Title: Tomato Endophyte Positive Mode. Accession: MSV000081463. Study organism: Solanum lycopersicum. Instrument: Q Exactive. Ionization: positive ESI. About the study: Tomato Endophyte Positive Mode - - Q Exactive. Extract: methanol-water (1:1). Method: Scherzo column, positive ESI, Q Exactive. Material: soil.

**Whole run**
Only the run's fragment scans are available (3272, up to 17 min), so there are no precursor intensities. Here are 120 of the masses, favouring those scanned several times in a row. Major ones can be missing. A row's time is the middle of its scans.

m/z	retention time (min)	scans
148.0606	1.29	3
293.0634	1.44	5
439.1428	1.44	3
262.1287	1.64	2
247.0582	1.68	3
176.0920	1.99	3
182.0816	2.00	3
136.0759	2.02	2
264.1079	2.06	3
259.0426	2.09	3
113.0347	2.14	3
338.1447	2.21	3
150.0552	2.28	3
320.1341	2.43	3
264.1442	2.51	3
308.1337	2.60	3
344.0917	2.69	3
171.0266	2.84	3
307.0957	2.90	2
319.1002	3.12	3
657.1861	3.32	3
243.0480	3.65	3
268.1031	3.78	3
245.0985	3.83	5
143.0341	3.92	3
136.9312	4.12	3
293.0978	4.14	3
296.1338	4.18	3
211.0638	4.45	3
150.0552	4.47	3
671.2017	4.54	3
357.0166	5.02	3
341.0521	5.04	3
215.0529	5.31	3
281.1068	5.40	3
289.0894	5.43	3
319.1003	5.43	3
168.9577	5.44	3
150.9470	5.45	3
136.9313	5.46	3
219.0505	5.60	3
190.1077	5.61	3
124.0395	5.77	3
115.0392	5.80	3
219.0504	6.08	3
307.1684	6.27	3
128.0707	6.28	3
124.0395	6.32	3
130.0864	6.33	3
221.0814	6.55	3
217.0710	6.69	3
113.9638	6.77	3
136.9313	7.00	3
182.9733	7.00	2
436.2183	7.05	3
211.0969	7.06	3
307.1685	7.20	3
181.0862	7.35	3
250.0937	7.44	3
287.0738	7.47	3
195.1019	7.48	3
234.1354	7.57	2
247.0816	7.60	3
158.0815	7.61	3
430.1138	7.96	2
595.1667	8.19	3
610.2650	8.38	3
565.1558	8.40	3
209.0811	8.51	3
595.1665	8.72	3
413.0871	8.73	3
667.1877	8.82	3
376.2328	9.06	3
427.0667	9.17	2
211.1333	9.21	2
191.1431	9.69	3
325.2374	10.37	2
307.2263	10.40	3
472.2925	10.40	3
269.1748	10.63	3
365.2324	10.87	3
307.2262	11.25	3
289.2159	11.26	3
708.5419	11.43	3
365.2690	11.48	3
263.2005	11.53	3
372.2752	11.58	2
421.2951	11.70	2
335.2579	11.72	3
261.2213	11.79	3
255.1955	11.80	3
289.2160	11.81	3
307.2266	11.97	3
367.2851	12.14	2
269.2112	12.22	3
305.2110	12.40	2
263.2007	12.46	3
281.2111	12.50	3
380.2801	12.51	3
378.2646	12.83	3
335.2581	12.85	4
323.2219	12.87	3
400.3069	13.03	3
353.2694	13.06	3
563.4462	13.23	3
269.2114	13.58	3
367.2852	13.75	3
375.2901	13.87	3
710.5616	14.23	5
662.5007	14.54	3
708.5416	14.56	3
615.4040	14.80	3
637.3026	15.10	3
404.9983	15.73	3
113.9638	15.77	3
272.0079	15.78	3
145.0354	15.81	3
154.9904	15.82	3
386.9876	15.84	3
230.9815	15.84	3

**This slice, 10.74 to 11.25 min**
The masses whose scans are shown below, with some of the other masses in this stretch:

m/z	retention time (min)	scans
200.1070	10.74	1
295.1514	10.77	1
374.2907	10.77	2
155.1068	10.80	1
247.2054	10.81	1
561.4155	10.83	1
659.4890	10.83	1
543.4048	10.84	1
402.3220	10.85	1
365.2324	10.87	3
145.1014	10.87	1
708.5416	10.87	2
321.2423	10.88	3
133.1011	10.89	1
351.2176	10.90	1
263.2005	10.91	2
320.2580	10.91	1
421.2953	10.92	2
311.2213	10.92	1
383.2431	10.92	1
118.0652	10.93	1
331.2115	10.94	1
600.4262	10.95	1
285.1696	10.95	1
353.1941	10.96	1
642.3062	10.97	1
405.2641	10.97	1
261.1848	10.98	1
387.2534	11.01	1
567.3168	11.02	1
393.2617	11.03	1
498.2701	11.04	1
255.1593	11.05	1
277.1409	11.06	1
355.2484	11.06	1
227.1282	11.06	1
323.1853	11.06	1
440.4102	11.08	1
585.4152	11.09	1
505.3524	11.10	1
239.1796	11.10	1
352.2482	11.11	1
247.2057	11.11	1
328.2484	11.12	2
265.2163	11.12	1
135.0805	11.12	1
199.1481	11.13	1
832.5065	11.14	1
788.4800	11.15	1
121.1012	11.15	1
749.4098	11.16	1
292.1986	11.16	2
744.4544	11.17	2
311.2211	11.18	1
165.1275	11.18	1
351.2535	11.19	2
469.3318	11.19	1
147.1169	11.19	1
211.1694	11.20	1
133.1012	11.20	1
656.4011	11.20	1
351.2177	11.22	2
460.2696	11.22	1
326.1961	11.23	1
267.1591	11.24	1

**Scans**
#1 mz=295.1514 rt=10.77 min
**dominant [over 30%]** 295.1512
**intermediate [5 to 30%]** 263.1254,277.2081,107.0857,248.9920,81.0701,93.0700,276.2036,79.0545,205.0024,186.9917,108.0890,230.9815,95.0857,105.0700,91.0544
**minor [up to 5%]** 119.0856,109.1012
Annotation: The ion is C14H24NaO5+. Another ion of the same compound would help confirm this.
Peaks: 79.0545 = C6H7+; 81.0701 = C6H9+; 91.0544 = C7H7+; 93.0700 = C7H9+; 95.0857 = C7H11+; 105.0700 = C8H9+; 107.0857 = C8H11+ loss of C6H13NaO5; 109.1012 = C8H13+ loss of C6H11NaO5; 119.0856 = C9H11+; 263.1254 = C13H20NaO4+ loss of CH4O; 295.1512 = C14H24NaO5+ precursor

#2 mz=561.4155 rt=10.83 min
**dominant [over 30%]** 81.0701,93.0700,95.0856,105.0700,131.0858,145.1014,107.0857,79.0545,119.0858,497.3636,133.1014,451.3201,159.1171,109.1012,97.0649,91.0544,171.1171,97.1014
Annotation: Ion C34H57O6+, likely [M+H]+ of C34H56O6; structure open.
Peaks: 79.0545 = C6H7+; 81.0701 = C6H9+; 91.0544 = C7H7+; 93.0700 = C7H9+; 95.0856 = C7H11+; 97.0649 = C6H9O+; 97.1014 = C7H13+; 105.0700 = C8H9+; 107.0857 = C8H11+; 109.1012 = C8H13+; 119.0858 = C9H11+; 131.0858 = C10H11+; 145.1014 = C11H13+; 159.1171 = C12H15+; 171.1171 = C13H15+; 497.3636 = C32H49O4+

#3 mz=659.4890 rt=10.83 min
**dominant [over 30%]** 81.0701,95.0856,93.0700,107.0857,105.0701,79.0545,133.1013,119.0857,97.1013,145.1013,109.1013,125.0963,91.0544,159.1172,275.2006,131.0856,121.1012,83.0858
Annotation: Formula C40H66O7 ([M+H]+), rings plus double bonds: 8. No structure assigned.
Peaks: 79.0545 = C6H7+; 81.0701 = C6H9+; 83.0858 = C6H11+; 91.0544 = C7H7+; 93.0700 = C7H9+; 95.0856 = C7H11+; 97.1013 = C7H13+; 105.0701 = C8H9+; 107.0857 = C8H11+; 109.1013 = C8H13+; 119.0857 = C9H11+; 125.0963 = C8H13O+; 131.0856 = C10H11+; 145.1013 = C11H13+; 159.1172 = C12H15+; 275.2006 = C18H27O2+

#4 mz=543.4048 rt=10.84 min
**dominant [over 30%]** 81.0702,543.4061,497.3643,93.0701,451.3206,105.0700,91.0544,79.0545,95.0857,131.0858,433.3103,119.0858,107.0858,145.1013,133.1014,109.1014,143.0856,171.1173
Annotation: Appears at about the same time as scan 2, and together they fit one molecule, C34H56O6, as [M+H]+ there and [M+H-H2O]+ here. That would make the ion C34H55O5+.
Peaks: 79.0545 = C6H7+; 81.0702 = C6H9+; 91.0544 = C7H7+; 93.0701 = C7H9+; 95.0857 = C7H11+; 105.0700 = C8H9+; 107.0858 = C8H11+; 109.1014 = C8H13+; 119.0858 = C9H11+; 131.0858 = C10H11+; 143.0856 = C11H11+; 145.1013 = C11H13+; 171.1173 = C13H15+; 497.3643 = C32H49O4+ loss of C2H6O; 543.4061 = C34H55O5+ precursor

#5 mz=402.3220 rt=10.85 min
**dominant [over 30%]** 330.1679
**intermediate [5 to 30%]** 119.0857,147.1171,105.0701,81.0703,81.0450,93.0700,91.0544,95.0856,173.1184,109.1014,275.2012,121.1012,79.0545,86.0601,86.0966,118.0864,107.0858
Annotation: Ion formula probably C22H44NO5+. A better scan would help confirm this.

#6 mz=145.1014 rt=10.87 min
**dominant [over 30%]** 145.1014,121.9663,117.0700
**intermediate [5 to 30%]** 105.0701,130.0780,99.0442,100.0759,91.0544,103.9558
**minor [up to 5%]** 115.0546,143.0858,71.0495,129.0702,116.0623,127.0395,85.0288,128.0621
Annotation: The ion is C11H13+. Possibly formed in the source.

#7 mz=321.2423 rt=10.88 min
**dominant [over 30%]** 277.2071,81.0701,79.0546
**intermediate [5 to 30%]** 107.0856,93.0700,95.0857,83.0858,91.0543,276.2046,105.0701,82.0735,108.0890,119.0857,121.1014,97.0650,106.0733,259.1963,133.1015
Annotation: Ion C20H33O3+, likely [M+H]+ of C20H32O3; structure open.
Peaks: 79.0546 = C6H7+; 81.0701 = C6H9+; 83.0858 = C6H11+; 91.0543 = C7H7+; 93.0700 = C7H9+; 95.0857 = C7H11+; 97.0650 = C6H9O+; 105.0701 = C8H9+; 107.0856 = C8H11+; 119.0857 = C9H11+

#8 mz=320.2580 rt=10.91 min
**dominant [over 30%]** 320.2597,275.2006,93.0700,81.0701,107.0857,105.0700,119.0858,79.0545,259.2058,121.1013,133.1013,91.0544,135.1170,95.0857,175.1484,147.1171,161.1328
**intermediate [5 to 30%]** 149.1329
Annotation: The ion is C20H34NO2+.
Peaks: 79.0545 = C6H7+; 81.0701 = C6H9+; 91.0544 = C7H7+; 93.0700 = C7H9+; 95.0857 = C7H11+; 105.0700 = C8H9+; 107.0857 = C8H11+; 119.0858 = C9H11+; 135.1170 = C10H15+ loss of C10H19NO2; 147.1171 = C11H15+ loss of C9H19NO2; 149.1329 = C11H17+ loss of C9H17NO2; 161.1328 = C12H17+ loss of C8H17NO2; 175.1484 = C13H19+ loss of C7H15NO2; 259.2058 = C18H27O+ loss of C2H7NO; 275.2006 = C18H27O2+ loss of C2H7N; 320.2597 = C20H34NO2+ precursor

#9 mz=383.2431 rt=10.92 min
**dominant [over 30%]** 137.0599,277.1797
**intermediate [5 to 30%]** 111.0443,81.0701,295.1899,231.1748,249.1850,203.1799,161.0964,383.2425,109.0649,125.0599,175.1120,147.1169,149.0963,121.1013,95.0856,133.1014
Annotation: Ion C21H35O6+, likely [M+H]+ of C21H34O6; structure open.
Peaks: 81.0701 = C6H9+; 95.0856 = C7H11+; 109.0649 = C7H9O+; 111.0443 = C6H7O2+; 125.0599 = C7H9O2+; 137.0599 = C8H9O2+; 147.1169 = C11H15+; 149.0963 = C10H13O+; 161.0964 = C11H13O+; 175.1120 = C12H15O+; 203.1799 = C15H23+ loss of C6H12O6; 231.1748 = C16H23O+ loss of C5H12O5; 249.1850 = C16H25O2+ loss of C5H10O4; 277.1797 = C17H25O3+ loss of C4H10O3; 295.1899 = C17H27O4+ loss of C4H8O2; 383.2425 = C21H35O6+ precursor

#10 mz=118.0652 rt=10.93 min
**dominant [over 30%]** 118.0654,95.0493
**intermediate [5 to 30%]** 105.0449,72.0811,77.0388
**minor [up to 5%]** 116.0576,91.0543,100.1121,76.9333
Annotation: Ion formula probably C8H8N+.

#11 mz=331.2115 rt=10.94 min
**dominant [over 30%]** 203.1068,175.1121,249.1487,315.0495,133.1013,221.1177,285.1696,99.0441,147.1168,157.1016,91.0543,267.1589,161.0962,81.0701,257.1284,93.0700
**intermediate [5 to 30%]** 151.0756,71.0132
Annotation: Ion C17H31O6+, likely [M+H]+ of C17H30O6; structure open.
Peaks: 71.0132 = C3H3O2+; 81.0701 = C6H9+; 91.0543 = C7H7+; 93.0700 = C7H9+; 99.0441 = C5H7O2+; 147.1168 = C11H15+; 151.0756 = C9H11O2+; 157.1016 = C12H13+; 161.0962 = C11H13O+; 175.1121 = C12H15O+; 249.1487 = C15H21O3+; 267.1589 = C15H23O4+; 285.1696 = C15H25O5+ loss of C2H6O

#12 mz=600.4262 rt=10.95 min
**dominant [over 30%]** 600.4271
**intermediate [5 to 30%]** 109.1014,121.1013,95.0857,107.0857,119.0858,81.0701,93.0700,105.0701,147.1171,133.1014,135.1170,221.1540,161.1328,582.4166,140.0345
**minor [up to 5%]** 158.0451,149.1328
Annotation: The ion is C36H58NO6+.
Peaks: 81.0701 = C6H9+; 93.0700 = C7H9+; 95.0857 = C7H11+; 105.0701 = C8H9+; 107.0857 = C8H11+; 109.1014 = C8H13+; 119.0858 = C9H11+; 135.1170 = C10H15+; 140.0345 = C6H6NO3+; 147.1171 = C11H15+; 149.1328 = C11H17+; 158.0451 = C6H8NO4+; 161.1328 = C12H17+; 221.1540 = C14H21O2+; 582.4166 = C36H56NO5+ loss of H2O; 600.4271 = C36H58NO6+ precursor

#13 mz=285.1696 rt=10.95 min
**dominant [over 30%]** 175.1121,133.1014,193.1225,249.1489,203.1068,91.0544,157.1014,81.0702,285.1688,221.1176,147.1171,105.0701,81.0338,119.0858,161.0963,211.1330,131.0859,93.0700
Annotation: Ion C15H25O5+, likely [M+H]+ of C15H24O5; structure open.
Peaks: 81.0338 = C5H5O+; 81.0702 = C6H9+; 91.0544 = C7H7+ loss of C8H18O5; 93.0700 = C7H9+ loss of C8H16O5; 105.0701 = C8H9+ loss of C7H16O5; 119.0858 = C9H11+ loss of C6H14O5; 131.0859 = C10H11+; 147.1171 = C11H15+ loss of C4H10O5; 157.1014 = C12H13+; 175.1121 = C12H15O+; 193.1225 = C12H17O2+ loss of C3H8O3; 203.1068 = C13H15O2+; 211.1330 = C12H19O3+ loss of C3H6O2; 221.1176 = C13H17O3+; 249.1489 = C15H21O3+ loss of 2 H2O; 285.1688 = C15H25O5+ precursor

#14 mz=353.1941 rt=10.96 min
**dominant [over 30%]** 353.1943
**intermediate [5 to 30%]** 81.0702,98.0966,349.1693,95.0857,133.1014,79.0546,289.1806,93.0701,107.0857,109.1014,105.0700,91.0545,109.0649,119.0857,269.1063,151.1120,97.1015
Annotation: Comes out with scan 11, and together they fit one molecule, C17H30O6, as [M+H]+ there and [M+Na]+ here. That would make the ion C17H30NaO6+.
Peaks: 79.0546 = C6H7+; 81.0702 = C6H9+; 91.0545 = C7H7+; 93.0701 = C7H9+; 95.0857 = C7H11+; 97.1015 = C7H13+; 105.0700 = C8H9+; 107.0857 = C8H11+; 109.0649 = C7H9O+; 109.1014 = C8H13+; 119.0857 = C9H11+; 151.1120 = C10H15O+; 353.1943 = C17H30NaO6+ precursor

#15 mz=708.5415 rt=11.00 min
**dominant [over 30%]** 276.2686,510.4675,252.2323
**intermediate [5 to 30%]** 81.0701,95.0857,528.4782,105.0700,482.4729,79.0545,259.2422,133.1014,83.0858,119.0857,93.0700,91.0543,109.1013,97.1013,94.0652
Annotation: Tentatively the lipid HexCer 35:4;O2 (C41H73NO8, [M+H]+).
Peaks: 79.0545 = C6H7+; 81.0701 = C6H9+; 83.0858 = C6H11+; 91.0543 = C7H7+; 93.0700 = C7H9+; 94.0652 = C6H8N+; 95.0857 = C7H11+; 97.1013 = C7H13+; 105.0700 = C8H9+; 109.1013 = C8H13+; 119.0857 = C9H11+; 252.2323 = C16H30NO+; 259.2422 = C19H31+; 276.2686 = C19H34N+; 482.4729 = C34H60N+; 510.4675 = C35H60NO+ loss of C6H14O7; 528.4782 = C35H62NO2+ loss of C6H12O6

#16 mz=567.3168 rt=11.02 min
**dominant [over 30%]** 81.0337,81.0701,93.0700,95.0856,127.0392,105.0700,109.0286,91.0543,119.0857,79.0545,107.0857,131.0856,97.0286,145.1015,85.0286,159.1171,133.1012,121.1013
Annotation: Ion C30H47O10+, likely [M+H]+ of C30H46O10; structure open.
Peaks: 79.0545 = C6H7+; 81.0337 = C5H5O+; 81.0701 = C6H9+; 85.0286 = C4H5O2+; 91.0543 = C7H7+; 93.0700 = C7H9+; 95.0856 = C7H11+; 97.0286 = C5H5O2+; 105.0700 = C8H9+; 107.0857 = C8H11+; 109.0286 = C6H5O2+; 119.0857 = C9H11+; 127.0392 = C6H7O3+; 131.0856 = C10H11+; 145.1015 = C11H13+; 159.1171 = C12H15+

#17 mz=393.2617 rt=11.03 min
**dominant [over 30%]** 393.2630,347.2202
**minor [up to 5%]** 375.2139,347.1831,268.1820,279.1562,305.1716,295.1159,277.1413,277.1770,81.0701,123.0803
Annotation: Neutral losses: C2H6O to 347.2202. Ranked ion formulas (unconfirmed): C21H38NaO5+, score 0.19.

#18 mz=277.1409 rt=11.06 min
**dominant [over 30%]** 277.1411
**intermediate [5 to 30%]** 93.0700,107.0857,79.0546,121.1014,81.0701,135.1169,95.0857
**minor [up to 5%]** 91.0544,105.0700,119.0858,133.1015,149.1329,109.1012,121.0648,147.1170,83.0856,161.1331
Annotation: Ion C14H22NaO4+, likely [M+Na]+ of C14H22O4; structure open.
Peaks: 79.0546 = C6H7+ loss of C8H15NaO4; 81.0701 = C6H9+ loss of C8H13NaO4; 83.0856 = C6H11+ loss of C8H11NaO4; 91.0544 = C7H7+ loss of C7H15NaO4; 93.0700 = C7H9+ loss of C7H13NaO4; 95.0857 = C7H11+ loss of C7H11NaO4; 105.0700 = C8H9+ loss of C6H13NaO4; 107.0857 = C8H11+ loss of C6H11NaO4; 109.1012 = C8H13+ loss of C6H9NaO4; 119.0858 = C9H11+ loss of C5H11NaO4; 121.0648 = C8H9O+ loss of C6H13NaO3; 135.1169 = C10H15+ loss of C4H7NaO4; 147.1170 = C11H15+ loss of C3H7NaO4; 149.1329 = C11H17+ loss of C3H5NaO4; 161.1331 = C12H17+ loss of C2H5NaO4; 277.1411 = C14H22NaO4+ precursor

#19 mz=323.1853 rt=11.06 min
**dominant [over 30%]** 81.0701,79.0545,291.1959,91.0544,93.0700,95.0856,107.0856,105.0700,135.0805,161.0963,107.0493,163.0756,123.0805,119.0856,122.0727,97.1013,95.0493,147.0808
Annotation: Ion C18H27O5+, likely [M+H]+ of C18H26O5; structure open.
Peaks: 79.0545 = C6H7+; 81.0701 = C6H9+; 91.0544 = C7H7+; 93.0700 = C7H9+; 95.0493 = C6H7O+; 95.0856 = C7H11+; 97.1013 = C7H13+; 105.0700 = C8H9+; 107.0493 = C7H7O+; 107.0856 = C8H11+; 119.0856 = C9H11+; 122.0727 = C8H10O+•; 123.0805 = C8H11O+; 135.0805 = C9H11O+ loss of C9H16O4; 147.0808 = C10H11O+ loss of C8H16O4; 161.0963 = C11H13O+ loss of C7H14O4; 163.0756 = C10H11O2+ loss of C8H16O3

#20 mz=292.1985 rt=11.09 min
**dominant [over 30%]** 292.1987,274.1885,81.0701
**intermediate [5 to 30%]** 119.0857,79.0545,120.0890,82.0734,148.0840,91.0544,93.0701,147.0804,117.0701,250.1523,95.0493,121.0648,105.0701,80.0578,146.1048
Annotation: The ion is C18H27O3+. The selected precursor is its M+1 isotope peak.

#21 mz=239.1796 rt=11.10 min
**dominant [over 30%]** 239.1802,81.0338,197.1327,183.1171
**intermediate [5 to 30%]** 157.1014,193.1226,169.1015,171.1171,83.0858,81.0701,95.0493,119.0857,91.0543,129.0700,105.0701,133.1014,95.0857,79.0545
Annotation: The ion is C18H23+.
Peaks: 79.0545 = C6H7+ loss of C12H16; 81.0701 = C6H9+ loss of C12H14; 83.0858 = C6H11+ loss of C12H12; 91.0543 = C7H7+ loss of C11H16; 95.0857 = C7H11+ loss of C11H12; 105.0701 = C8H9+ loss of C10H14; 119.0857 = C9H11+ loss of C9H12; 129.0700 = C10H9+ loss of C8H14; 157.1014 = C12H13+ loss of C6H10; 169.1015 = C13H13+ loss of C5H10; 171.1171 = C13H15+ loss of C5H8; 183.1171 = C14H15+ loss of C4H8; 197.1327 = C15H17+ loss of C3H6; 239.1802 = C18H23+ precursor

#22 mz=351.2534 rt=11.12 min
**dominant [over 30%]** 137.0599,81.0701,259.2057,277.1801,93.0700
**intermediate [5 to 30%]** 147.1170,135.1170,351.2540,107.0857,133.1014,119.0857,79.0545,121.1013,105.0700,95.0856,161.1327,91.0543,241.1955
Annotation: Tentatively the lipid MG 18:4 (C21H34O4, [M+H]+).
Peaks: 79.0545 = C6H7+; 81.0701 = C6H9+; 91.0543 = C7H7+; 93.0700 = C7H9+; 95.0856 = C7H11+; 105.0700 = C8H9+; 107.0857 = C8H11+; 119.0857 = C9H11+; 135.1170 = C10H15+; 137.0599 = C8H9O2+; 147.1170 = C11H15+; 161.1327 = C12H17+ loss of C9H18O4; 241.1955 = C18H25+; 259.2057 = C18H27O+ loss of C3H8O3; 277.1801 = C17H25O3+ loss of C4H10O; 351.2540 = C21H35O4+ precursor

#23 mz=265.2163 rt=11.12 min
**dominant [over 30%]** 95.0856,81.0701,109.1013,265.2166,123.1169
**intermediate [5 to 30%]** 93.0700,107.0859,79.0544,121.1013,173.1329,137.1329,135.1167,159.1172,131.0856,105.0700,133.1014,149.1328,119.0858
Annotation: Tentatively the lipid FA 16:3 methyl ester (C17H28O2, [M+H]+).
Peaks: 79.0544 = C6H7+ loss of C11H22O2; 81.0701 = C6H9+ loss of C11H20O2; 93.0700 = C7H9+ loss of C10H20O2; 95.0856 = C7H11+ loss of C10H18O2; 105.0700 = C8H9+ loss of C9H20O2; 107.0859 = C8H11+ loss of C9H18O2; 109.1013 = C8H13+ loss of C9H16O2; 119.0858 = C9H11+ loss of C8H18O2; 123.1169 = C9H15+ loss of C8H14O2; 131.0856 = C10H11+; 135.1167 = C10H15+ loss of C7H14O2; 137.1329 = C10H17+ loss of C7H12O2; 149.1328 = C11H17+ loss of C6H12O2; 265.2166 = C17H29O2+ precursor

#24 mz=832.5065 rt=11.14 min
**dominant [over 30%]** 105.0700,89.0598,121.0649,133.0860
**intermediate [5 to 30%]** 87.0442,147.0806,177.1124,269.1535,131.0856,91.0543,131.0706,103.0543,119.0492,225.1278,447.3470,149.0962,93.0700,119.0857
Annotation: Ion C42H74NO15+, likely [M+NH4]+ of C42H70O15; structure open.
Peaks: 87.0442 = C4H7O2+; 89.0598 = C4H9O2+; 91.0543 = C7H7+; 93.0700 = C7H9+; 103.0543 = C8H7+; 105.0700 = C8H9+; 119.0492 = C8H7O+; 119.0857 = C9H11+; 121.0649 = C8H9O+; 131.0706 = C6H11O3+; 131.0856 = C10H11+; 147.0806 = C10H11O+; 149.0962 = C10H13O+; 177.1124 = C8H17O4+; 225.1278 = C16H17O+; 269.1535 = C18H21O2+; 447.3470 = C28H47O4+

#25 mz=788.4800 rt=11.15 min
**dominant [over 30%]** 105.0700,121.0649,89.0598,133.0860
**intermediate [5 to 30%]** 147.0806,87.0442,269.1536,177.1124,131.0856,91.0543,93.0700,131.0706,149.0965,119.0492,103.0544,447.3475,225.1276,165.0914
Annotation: Ion C40H70NO14+, likely [M+NH4]+ of C40H66O14; structure open.
Peaks: 87.0442 = C4H7O2+; 89.0598 = C4H9O2+; 91.0543 = C7H7+; 93.0700 = C7H9+; 103.0544 = C8H7+; 105.0700 = C8H9+; 119.0492 = C8H7O+; 121.0649 = C8H9O+; 131.0706 = C6H11O3+; 131.0856 = C10H11+; 147.0806 = C10H11O+; 149.0965 = C10H13O+; 165.0914 = C10H13O2+; 177.1124 = C8H17O4+; 225.1276 = C16H17O+; 269.1536 = C18H21O2+; 447.3475 = C28H47O4+

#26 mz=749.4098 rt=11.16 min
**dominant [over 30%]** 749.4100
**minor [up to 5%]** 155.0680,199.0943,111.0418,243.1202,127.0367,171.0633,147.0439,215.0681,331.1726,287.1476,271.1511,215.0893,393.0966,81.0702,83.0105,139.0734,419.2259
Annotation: Ion C38H62NaO13+, likely [M+Na]+ of C38H62O13; structure open. Another ion of the same compound would help confirm this.
Peaks: 81.0702 = C6H9+; 83.0105 = C2H4NaO2+; 111.0418 = C4H8NaO2+; 127.0367 = C4H8NaO3+; 139.0734 = C6H12NaO2+; 147.0439 = C9H7O2+; 155.0680 = C6H12NaO3+; 171.0633 = C6H12NaO4+; 199.0943 = C8H16NaO4+; 215.0681 = C11H12NaO3+; 215.0893 = C8H16NaO5+; 243.1202 = C10H20NaO5+; 271.1511 = C12H24NaO5+; 287.1476 = C12H24NaO6+; 331.1726 = C14H28NaO7+; 419.2259 = C18H36NaO9+; 749.4100 = C38H62NaO13+ precursor

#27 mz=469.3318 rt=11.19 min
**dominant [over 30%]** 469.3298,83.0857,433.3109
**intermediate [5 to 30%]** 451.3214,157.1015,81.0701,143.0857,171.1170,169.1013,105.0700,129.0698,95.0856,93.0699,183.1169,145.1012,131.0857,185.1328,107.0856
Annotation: The ion is C30H45O4+.
Peaks: 81.0701 = C6H9+; 83.0857 = C6H11+; 93.0699 = C7H9+; 95.0856 = C7H11+; 105.0700 = C8H9+; 107.0856 = C8H11+; 129.0698 = C10H9+; 131.0857 = C10H11+; 143.0857 = C11H11+; 145.1012 = C11H13+; 157.1015 = C12H13+; 169.1013 = C13H13+; 171.1170 = C13H15+; 183.1169 = C14H15+; 185.1328 = C14H17+; 433.3109 = C30H41O2+ loss of 2 H2O; 451.3214 = C30H43O3+ loss of H2O; 469.3298 = C30H45O4+ precursor

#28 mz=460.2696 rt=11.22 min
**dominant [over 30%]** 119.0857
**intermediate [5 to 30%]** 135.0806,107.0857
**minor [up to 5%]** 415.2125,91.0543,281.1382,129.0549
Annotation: The ion is best explained as C26H38NO6+.
Peaks: 107.0857 = C8H11+; 119.0857 = C9H11+; 135.0806 = C9H11O+

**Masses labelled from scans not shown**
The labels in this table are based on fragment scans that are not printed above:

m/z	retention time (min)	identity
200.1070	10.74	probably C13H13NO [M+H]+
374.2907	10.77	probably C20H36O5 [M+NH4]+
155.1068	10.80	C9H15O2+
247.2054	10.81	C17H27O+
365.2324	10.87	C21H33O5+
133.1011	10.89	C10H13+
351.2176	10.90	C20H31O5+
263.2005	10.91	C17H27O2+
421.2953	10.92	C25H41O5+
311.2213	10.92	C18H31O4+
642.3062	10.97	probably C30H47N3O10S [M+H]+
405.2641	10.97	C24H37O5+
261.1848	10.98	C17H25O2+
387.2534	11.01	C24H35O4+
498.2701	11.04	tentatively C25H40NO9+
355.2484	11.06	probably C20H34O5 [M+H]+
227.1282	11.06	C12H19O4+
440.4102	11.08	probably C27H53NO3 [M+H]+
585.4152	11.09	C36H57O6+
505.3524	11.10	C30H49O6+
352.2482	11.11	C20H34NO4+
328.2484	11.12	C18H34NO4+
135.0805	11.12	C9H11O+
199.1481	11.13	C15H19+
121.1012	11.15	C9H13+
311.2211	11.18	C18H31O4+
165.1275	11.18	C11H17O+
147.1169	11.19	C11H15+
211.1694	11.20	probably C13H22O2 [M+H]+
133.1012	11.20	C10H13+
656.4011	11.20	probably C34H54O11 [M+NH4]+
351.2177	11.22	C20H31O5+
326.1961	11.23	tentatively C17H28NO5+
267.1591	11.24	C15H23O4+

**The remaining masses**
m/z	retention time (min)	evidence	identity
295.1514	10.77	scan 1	probably C14H24NaO5+
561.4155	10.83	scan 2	probably C34H56O6 [M+H]+
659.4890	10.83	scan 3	probably C40H66O7 [M+H]+
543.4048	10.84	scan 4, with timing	probably [M+H-H2O]+ of the molecule that gives 561.4155 (C34H56O6)
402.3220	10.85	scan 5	tentatively C22H44NO5+
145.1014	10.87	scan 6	probably C11H13+
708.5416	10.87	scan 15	tentatively HexCer 35:4;O2, C41H73NO8 [M+H]+
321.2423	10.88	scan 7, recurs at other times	probably C20H32O3 [M+H]+ (perhaps background, or a peak's tail)
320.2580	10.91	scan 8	C20H34NO2+
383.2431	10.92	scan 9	probably C21H34O6 [M+H]+
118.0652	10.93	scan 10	tentatively C8H8N+
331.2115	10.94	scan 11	probably C17H30O6 [M+H]+
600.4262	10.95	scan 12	C36H58NO6+
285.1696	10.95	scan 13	probably C15H24O5 [M+H]+
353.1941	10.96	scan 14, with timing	probably [M+Na]+ of the molecule that gives 331.2115 (C17H30O6)
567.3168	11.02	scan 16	probably C30H46O10 [M+H]+
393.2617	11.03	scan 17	unlabelled
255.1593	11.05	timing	probably [M+H]+ of the molecule that gives 277.1409 (C14H22O4)
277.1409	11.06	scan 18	probably C14H22O4 [M+Na]+
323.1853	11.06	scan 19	probably C18H26O5 [M+H]+
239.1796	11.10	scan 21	C18H23+
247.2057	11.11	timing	probably [M+H-H2O]+ of the molecule that gives 265.2163 (tentatively FA 16:3 methyl ester)
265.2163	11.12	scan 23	tentatively FA 16:3 methyl ester, C17H28O2 [M+H]+
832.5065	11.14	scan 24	probably C42H70O15 [M+NH4]+
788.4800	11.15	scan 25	probably C40H66O14 [M+NH4]+
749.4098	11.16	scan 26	probably C38H62O13 [M+Na]+
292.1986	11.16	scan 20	perhaps an isotope peak of C18H27O3+
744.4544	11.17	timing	probably [M+NH4]+ of the molecule that gives 749.4098 (C38H62O13)
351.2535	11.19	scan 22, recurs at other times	tentatively MG 18:4, C21H34O4 [M+H]+ (perhaps background, or a peak's tail)
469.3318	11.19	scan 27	C30H45O4+
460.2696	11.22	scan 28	C26H38NO6+

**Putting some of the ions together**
- At 10.83 min, 2 masses probably come from one molecule, C34H56O6: 561.4155 [M+H]+ and 543.4048 [M+H-H2O]+.
- At 10.94 min, 2 masses probably come from one molecule, C17H30O6: 331.2115 [M+H]+ and 353.1941 [M+Na]+.
- At 11.06 min, 2 masses probably come from one molecule, C14H22O4: 277.1409 [M+Na]+ and 255.1593 [M+H]+.
- At 11.12 min, 2 masses probably come from one molecule, tentatively FA 16:3 methyl ester (C17H28O2): 265.2163 [M+H]+ and 247.2057 [M+H-H2O]+.
- At 11.16 min, 2 masses probably come from one molecule, C38H62O13: 749.4098 [M+Na]+ and 744.4544 [M+NH4]+.